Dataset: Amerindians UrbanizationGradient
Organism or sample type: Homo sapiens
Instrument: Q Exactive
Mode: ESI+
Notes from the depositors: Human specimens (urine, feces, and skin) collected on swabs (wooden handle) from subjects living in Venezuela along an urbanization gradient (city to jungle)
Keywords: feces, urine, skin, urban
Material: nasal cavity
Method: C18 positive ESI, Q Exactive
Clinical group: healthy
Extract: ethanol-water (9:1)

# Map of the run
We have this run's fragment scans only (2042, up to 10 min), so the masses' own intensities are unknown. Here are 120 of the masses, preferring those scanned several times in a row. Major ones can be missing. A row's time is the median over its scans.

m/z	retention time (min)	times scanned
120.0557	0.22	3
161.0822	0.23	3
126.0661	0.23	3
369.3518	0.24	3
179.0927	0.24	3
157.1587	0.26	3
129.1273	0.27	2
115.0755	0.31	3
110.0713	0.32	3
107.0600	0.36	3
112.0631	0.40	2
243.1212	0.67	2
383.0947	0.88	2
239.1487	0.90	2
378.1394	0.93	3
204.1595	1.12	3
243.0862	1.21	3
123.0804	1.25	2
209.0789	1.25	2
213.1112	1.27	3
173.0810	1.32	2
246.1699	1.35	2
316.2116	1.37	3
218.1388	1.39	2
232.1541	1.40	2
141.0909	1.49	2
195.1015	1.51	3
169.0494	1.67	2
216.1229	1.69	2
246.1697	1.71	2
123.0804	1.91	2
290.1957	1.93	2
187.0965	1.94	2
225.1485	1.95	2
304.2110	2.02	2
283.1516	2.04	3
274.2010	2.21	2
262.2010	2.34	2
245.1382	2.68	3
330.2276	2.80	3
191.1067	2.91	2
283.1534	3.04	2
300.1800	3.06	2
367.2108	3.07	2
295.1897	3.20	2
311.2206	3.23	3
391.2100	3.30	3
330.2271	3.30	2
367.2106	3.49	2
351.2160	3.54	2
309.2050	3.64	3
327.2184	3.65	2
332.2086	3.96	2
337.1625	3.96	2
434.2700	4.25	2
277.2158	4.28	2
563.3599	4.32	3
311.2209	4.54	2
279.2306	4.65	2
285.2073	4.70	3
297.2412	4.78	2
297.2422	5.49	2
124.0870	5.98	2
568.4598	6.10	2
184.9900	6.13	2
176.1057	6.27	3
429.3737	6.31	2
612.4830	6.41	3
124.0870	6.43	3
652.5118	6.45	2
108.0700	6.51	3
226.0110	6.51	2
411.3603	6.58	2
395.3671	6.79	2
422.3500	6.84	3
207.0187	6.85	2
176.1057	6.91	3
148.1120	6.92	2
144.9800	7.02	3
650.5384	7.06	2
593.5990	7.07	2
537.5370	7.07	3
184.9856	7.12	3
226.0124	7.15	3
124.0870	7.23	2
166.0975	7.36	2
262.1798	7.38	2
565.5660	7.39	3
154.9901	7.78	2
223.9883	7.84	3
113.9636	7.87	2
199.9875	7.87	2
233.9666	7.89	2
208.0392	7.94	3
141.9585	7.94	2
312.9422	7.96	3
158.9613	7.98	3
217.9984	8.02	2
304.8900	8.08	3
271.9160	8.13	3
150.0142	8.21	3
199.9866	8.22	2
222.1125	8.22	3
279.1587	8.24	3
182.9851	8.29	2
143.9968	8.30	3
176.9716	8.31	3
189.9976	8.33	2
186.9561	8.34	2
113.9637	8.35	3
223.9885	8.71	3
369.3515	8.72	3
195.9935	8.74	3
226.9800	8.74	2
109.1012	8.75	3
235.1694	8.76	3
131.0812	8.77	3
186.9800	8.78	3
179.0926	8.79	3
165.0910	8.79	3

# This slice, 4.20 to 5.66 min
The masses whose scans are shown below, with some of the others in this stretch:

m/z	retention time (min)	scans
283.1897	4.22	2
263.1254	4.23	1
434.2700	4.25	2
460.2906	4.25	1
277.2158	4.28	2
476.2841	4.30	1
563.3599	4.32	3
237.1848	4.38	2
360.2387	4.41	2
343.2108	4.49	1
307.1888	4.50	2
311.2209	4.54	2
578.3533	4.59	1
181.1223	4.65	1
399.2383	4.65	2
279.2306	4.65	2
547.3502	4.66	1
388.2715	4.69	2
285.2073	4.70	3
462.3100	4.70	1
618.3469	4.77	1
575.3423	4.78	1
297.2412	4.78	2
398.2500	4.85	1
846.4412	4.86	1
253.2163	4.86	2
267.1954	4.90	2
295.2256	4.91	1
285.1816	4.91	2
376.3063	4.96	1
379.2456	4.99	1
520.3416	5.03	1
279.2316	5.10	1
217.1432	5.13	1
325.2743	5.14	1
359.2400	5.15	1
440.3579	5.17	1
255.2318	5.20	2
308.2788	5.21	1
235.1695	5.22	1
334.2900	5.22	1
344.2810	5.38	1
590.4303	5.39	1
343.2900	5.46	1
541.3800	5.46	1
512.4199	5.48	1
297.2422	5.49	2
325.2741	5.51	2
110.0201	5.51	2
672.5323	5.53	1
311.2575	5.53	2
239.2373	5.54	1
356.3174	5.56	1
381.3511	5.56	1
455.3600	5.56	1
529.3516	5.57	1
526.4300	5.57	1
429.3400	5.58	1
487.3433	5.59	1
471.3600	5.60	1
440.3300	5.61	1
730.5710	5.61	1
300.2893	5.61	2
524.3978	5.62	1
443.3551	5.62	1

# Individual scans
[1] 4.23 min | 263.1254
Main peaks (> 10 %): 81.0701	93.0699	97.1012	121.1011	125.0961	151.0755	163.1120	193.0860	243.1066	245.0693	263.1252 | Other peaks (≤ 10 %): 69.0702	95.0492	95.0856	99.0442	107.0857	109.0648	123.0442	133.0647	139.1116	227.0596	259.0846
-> Composition C13H20NaO4+; not identified further. Another ion of the same compound would help confirm this. Estimated probability 0.95.

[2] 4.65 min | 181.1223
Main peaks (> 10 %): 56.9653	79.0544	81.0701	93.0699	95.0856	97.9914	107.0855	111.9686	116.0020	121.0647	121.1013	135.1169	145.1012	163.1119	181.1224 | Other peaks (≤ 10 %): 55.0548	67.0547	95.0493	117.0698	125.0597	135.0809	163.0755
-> Neutral losses: H2O to 163.1119, 2 H2O to 145.1012, CH2O2 to 135.1169. Composition C11H17O2+; not identified further. Estimated probability 1.00.

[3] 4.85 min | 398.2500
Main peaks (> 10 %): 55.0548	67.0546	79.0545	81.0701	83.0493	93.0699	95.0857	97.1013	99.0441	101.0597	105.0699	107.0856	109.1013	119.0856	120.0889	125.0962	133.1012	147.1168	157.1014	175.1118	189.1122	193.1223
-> Low-mass fragments fit 147.1168 C11H15+, 119.0856 C9H11+, 105.0699 C8H9+, 97.1013 C7H13+, 55.0548 C4H7+. No confident formula. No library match.

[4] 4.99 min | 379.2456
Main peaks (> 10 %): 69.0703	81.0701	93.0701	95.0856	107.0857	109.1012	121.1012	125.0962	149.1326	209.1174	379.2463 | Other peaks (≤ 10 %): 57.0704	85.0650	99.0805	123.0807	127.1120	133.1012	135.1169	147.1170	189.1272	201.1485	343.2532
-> Low-mass fragments fit 149.1326 C11H17+, 109.1012 C8H13+, 107.0857 C8H11+, 95.0856 C7H11+, 93.0701 C7H9+. Ranked ion formulas (unconfirmed): C22H35O5+ 0.78; C17H35N2O7+ 0.08. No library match.

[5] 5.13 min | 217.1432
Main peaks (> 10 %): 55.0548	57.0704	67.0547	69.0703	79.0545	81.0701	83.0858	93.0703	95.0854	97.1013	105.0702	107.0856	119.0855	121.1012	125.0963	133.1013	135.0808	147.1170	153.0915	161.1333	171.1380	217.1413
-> Neutral losses: CH2O2 to 171.1380. Ion C11H21O4+, likely [M+H]+ of C11H20O4; structure open. Estimated probability 0.95.
Structure candidates for C11H20O4 [M+H]+, most likely first:
Dimethyl azelate, COC(=O)CCCCCCCC(=O)OC: 16%
azelaic acid monoethyl ester, CCOC(=O)CCCCCCCC(=O)O: 7%
10-Methoxy-10-oxodecanoic acid, COC(=O)CCCCCCCCC(=O)O: 6%
something else: 71%

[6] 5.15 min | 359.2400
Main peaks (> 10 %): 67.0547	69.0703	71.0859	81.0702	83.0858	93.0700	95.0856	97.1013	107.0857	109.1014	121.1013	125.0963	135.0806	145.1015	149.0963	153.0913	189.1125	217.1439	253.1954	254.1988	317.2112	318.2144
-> Tentative composition C17H36NaO6+. Another ion of the same compound would help confirm this. Estimated probability 0.87.

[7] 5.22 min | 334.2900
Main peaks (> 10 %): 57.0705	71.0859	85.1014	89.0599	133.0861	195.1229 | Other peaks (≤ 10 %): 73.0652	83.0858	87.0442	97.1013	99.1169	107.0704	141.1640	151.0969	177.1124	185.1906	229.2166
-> Low-mass fragments fit 107.0704 C4H11O3+, 89.0599 C4H9O2+, 85.1014 C6H13+, 71.0859 C5H11+, 57.0705 C4H9+. No confident formula. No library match.

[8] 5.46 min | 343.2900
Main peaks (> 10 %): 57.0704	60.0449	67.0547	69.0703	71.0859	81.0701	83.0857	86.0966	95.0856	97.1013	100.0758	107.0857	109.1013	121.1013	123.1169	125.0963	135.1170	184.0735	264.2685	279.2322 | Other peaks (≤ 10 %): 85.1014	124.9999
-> Low-mass fragments fit 109.1013 C8H13+, 95.0856 C7H11+, 86.0966 C5H12N+, 81.0701 C6H9+, 57.0704 C4H9+. No confident formula. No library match.

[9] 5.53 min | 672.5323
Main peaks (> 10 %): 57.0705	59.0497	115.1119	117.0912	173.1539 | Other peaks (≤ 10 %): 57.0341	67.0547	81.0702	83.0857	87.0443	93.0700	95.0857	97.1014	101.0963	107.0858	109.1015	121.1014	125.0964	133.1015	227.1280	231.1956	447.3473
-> Low-mass fragments fit 87.0443 C4H7O2+, 59.0497 C3H7O+, 57.0705 C4H9+. Ranked ion formulas (unconfirmed): C38H75NO6P+ 0.70. If right, neutral C38H74NO6P, [M+H]+. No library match.

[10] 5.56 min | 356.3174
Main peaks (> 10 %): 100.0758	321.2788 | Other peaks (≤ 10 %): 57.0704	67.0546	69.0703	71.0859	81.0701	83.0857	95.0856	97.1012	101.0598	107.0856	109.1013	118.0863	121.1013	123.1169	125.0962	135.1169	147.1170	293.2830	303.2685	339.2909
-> Tentative composition C21H42NO3+. This scan alone may not settle the call. Estimated probability 0.63.

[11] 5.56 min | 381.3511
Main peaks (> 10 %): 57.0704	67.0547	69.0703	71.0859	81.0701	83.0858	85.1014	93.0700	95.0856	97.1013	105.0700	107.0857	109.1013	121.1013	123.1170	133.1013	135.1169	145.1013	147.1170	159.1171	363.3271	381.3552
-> Low-mass fragments fit 159.1171 C12H15+, 145.1013 C11H13+, 109.1013 C8H13+, 95.0856 C7H11+, 81.0701 C6H9+. Ranked ion formulas (unconfirmed): C28H45+ 0.71. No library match.

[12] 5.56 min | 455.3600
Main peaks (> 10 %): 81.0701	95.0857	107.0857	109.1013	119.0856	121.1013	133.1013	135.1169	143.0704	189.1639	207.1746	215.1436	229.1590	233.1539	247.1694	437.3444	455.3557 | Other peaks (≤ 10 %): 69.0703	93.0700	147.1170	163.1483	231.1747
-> Low-mass fragments fit 135.1169 C10H15+, 119.0856 C9H11+, 109.1013 C8H13+, 95.0857 C7H11+, 81.0701 C6H9+. No confident formula. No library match.

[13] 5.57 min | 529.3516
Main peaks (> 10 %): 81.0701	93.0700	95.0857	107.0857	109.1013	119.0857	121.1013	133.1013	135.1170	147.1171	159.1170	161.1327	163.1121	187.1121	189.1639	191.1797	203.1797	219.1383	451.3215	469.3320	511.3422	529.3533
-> Neutral losses: H2O to 511.3422, C2H4O2 to 469.3320. Assigned product ions: 191.1797 C14H23+, 189.1639 C14H21+. Tentative composition C30H50NaO6+. Estimated probability 0.77.

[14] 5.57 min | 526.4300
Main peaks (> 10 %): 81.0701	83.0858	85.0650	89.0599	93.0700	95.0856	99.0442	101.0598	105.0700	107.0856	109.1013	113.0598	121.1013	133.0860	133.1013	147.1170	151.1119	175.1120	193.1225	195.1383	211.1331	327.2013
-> Ion C27H60NO8+, likely [M+NH4]+ of C27H56O8; structure open. Estimated probability 0.89. Likely class: Organooxygen compounds. This scan alone may not settle the call.
Structure candidates for C27H56O8 [M+NH4]+, most likely first:
CCCCCCCCCCCCCOCCOCCOCCOCCOCCOCCOCCO: 15%
CCCCCCCCCCCC(C)OCCOCCOCCOCCOCCOCCOCCO (in silico): 8%
something else: 77%

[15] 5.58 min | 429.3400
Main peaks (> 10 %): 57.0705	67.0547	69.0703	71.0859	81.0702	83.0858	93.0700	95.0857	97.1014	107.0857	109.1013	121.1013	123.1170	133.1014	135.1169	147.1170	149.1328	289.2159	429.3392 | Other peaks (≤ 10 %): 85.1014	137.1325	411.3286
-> Neutral losses: H2O to 411.3286. Low-mass fragments fit 109.1013 C8H13+, 95.0857 C7H11+, 81.0702 C6H9+, 71.0859 C5H11+, 69.0703 C5H9+. Ranked ion formulas (unconfirmed): C25H49O3S+ 0.48. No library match.

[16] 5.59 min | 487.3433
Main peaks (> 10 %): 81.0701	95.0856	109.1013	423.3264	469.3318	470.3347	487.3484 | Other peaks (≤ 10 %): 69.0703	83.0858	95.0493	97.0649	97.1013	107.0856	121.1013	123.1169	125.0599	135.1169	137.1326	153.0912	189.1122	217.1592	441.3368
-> Neutral losses: H2O to 469.3318, CH2O2 + H2O to 423.3264. Tentative composition C30H47O5+. Another ion of the same compound would help confirm this. Estimated probability 0.74.

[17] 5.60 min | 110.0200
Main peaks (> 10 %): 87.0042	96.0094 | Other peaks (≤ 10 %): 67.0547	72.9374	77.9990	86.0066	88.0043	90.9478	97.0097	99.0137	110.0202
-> Reads as inorganic or metal-containing ion. This scan alone may not settle the call. Estimated probability 0.90.

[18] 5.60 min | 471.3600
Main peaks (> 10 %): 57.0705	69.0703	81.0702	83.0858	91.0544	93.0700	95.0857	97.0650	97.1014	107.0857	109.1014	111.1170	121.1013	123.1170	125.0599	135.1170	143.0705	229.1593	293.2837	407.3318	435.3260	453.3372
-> Low-mass fragments fit 111.1170 C8H15+, 95.0857 C7H11+, 91.0544 C7H7+, 81.0702 C6H9+, 69.0703 C5H9+. No confident formula. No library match.

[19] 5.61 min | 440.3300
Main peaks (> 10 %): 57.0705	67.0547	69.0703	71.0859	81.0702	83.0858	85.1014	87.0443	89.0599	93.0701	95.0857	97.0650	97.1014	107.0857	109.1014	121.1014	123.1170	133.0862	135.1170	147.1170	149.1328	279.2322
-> Low-mass fragments fit 109.1014 C8H13+, 95.0857 C7H11+, 93.0701 C7H9+, 87.0443 C4H7O2+, 81.0702 C6H9+. No confident formula. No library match.

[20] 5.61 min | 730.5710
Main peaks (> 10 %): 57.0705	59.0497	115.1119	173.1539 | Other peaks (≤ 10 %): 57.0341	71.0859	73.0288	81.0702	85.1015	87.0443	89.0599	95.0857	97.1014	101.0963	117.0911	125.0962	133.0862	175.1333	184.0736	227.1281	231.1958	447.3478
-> Ion C37H80NO12+, likely [M+NH4]+ of C37H76O12; structure open. Estimated probability 0.80. Likely class: Organooxygen compounds.
Structure candidates for C37H76O12 [M+NH4]+, most likely first:
CCCCOCC(C)OCC(C)OCC(C)OCC(C)OCC(C)OCC(C)OCC(C)OCC(C)OCC(C)OCC(C)OCC(C)O: 20%
CCCCOC(C)COC(C)COC(C)COC(C)COC(C)COC(C)COC(C)COC(C)COC(C)COC(C)COC(C)CO: 11%
something else: 69%

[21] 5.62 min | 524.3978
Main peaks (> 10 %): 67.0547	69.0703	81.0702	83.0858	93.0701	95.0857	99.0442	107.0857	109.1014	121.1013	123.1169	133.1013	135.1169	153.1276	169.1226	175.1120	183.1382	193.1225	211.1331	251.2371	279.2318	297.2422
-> Tentative composition C30H54NO6+. Another ion of the same compound would help confirm this. Estimated probability 0.52.

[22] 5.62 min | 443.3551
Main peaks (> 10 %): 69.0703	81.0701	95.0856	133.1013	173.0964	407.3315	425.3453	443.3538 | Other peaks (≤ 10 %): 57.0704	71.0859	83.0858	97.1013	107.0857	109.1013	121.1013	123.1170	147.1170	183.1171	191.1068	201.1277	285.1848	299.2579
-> Neutral losses: H2O to 425.3453. Composition C29H47O3+; not identified further. Estimated probability 0.92. Likely class: Steroids and steroid derivatives. This scan alone may not settle the call.

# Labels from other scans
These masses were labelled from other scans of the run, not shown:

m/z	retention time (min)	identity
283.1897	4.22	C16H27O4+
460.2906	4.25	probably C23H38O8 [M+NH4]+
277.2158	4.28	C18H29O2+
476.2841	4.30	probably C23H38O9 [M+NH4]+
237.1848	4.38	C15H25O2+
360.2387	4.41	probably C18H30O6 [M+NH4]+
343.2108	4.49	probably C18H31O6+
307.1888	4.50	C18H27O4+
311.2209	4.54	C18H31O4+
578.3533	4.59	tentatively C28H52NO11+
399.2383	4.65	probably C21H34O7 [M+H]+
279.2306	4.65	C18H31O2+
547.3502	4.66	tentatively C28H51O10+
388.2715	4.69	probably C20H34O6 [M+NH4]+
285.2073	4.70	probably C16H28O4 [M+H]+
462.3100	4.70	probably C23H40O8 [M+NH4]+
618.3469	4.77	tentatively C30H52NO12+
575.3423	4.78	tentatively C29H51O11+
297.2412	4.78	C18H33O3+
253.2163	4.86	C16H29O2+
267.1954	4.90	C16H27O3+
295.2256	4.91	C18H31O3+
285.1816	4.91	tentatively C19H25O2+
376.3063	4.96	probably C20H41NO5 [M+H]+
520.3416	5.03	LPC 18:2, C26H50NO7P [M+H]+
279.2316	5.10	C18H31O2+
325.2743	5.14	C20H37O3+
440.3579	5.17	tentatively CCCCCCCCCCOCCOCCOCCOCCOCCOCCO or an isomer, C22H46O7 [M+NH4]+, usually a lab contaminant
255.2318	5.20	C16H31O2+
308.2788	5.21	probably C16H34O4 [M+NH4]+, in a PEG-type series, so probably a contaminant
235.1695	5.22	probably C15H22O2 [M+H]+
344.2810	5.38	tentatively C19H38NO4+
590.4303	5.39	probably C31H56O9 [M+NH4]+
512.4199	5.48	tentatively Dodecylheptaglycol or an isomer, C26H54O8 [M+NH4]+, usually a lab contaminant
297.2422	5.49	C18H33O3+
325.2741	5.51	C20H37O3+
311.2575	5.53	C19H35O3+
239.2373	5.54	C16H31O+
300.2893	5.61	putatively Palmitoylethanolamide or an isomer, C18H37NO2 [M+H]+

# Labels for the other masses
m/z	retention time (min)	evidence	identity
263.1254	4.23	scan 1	probably C13H20NaO4+
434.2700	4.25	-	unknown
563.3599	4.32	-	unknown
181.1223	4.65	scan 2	C11H17O2+
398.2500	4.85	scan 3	unknown
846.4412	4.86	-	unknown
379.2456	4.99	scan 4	unknown
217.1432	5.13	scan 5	probably C11H20O4 [M+H]+
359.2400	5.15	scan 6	tentatively C17H36NaO6+
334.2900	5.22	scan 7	unknown
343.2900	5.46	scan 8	unknown
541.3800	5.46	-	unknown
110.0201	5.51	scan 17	probably an inorganic or metal-containing ion
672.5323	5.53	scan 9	unknown
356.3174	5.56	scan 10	tentatively C21H42NO3+
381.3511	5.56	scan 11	unknown
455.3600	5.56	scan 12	unknown
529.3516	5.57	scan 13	tentatively C30H50NaO6+
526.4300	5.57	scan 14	probably C27H56O8 [M+NH4]+
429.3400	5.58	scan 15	unknown
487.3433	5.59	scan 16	tentatively C30H47O5+
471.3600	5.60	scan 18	unknown
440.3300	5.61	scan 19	unknown
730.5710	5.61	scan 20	probably C37H76O12 [M+NH4]+
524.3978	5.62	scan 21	tentatively C30H54NO6+
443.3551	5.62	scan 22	probably C29H47O3+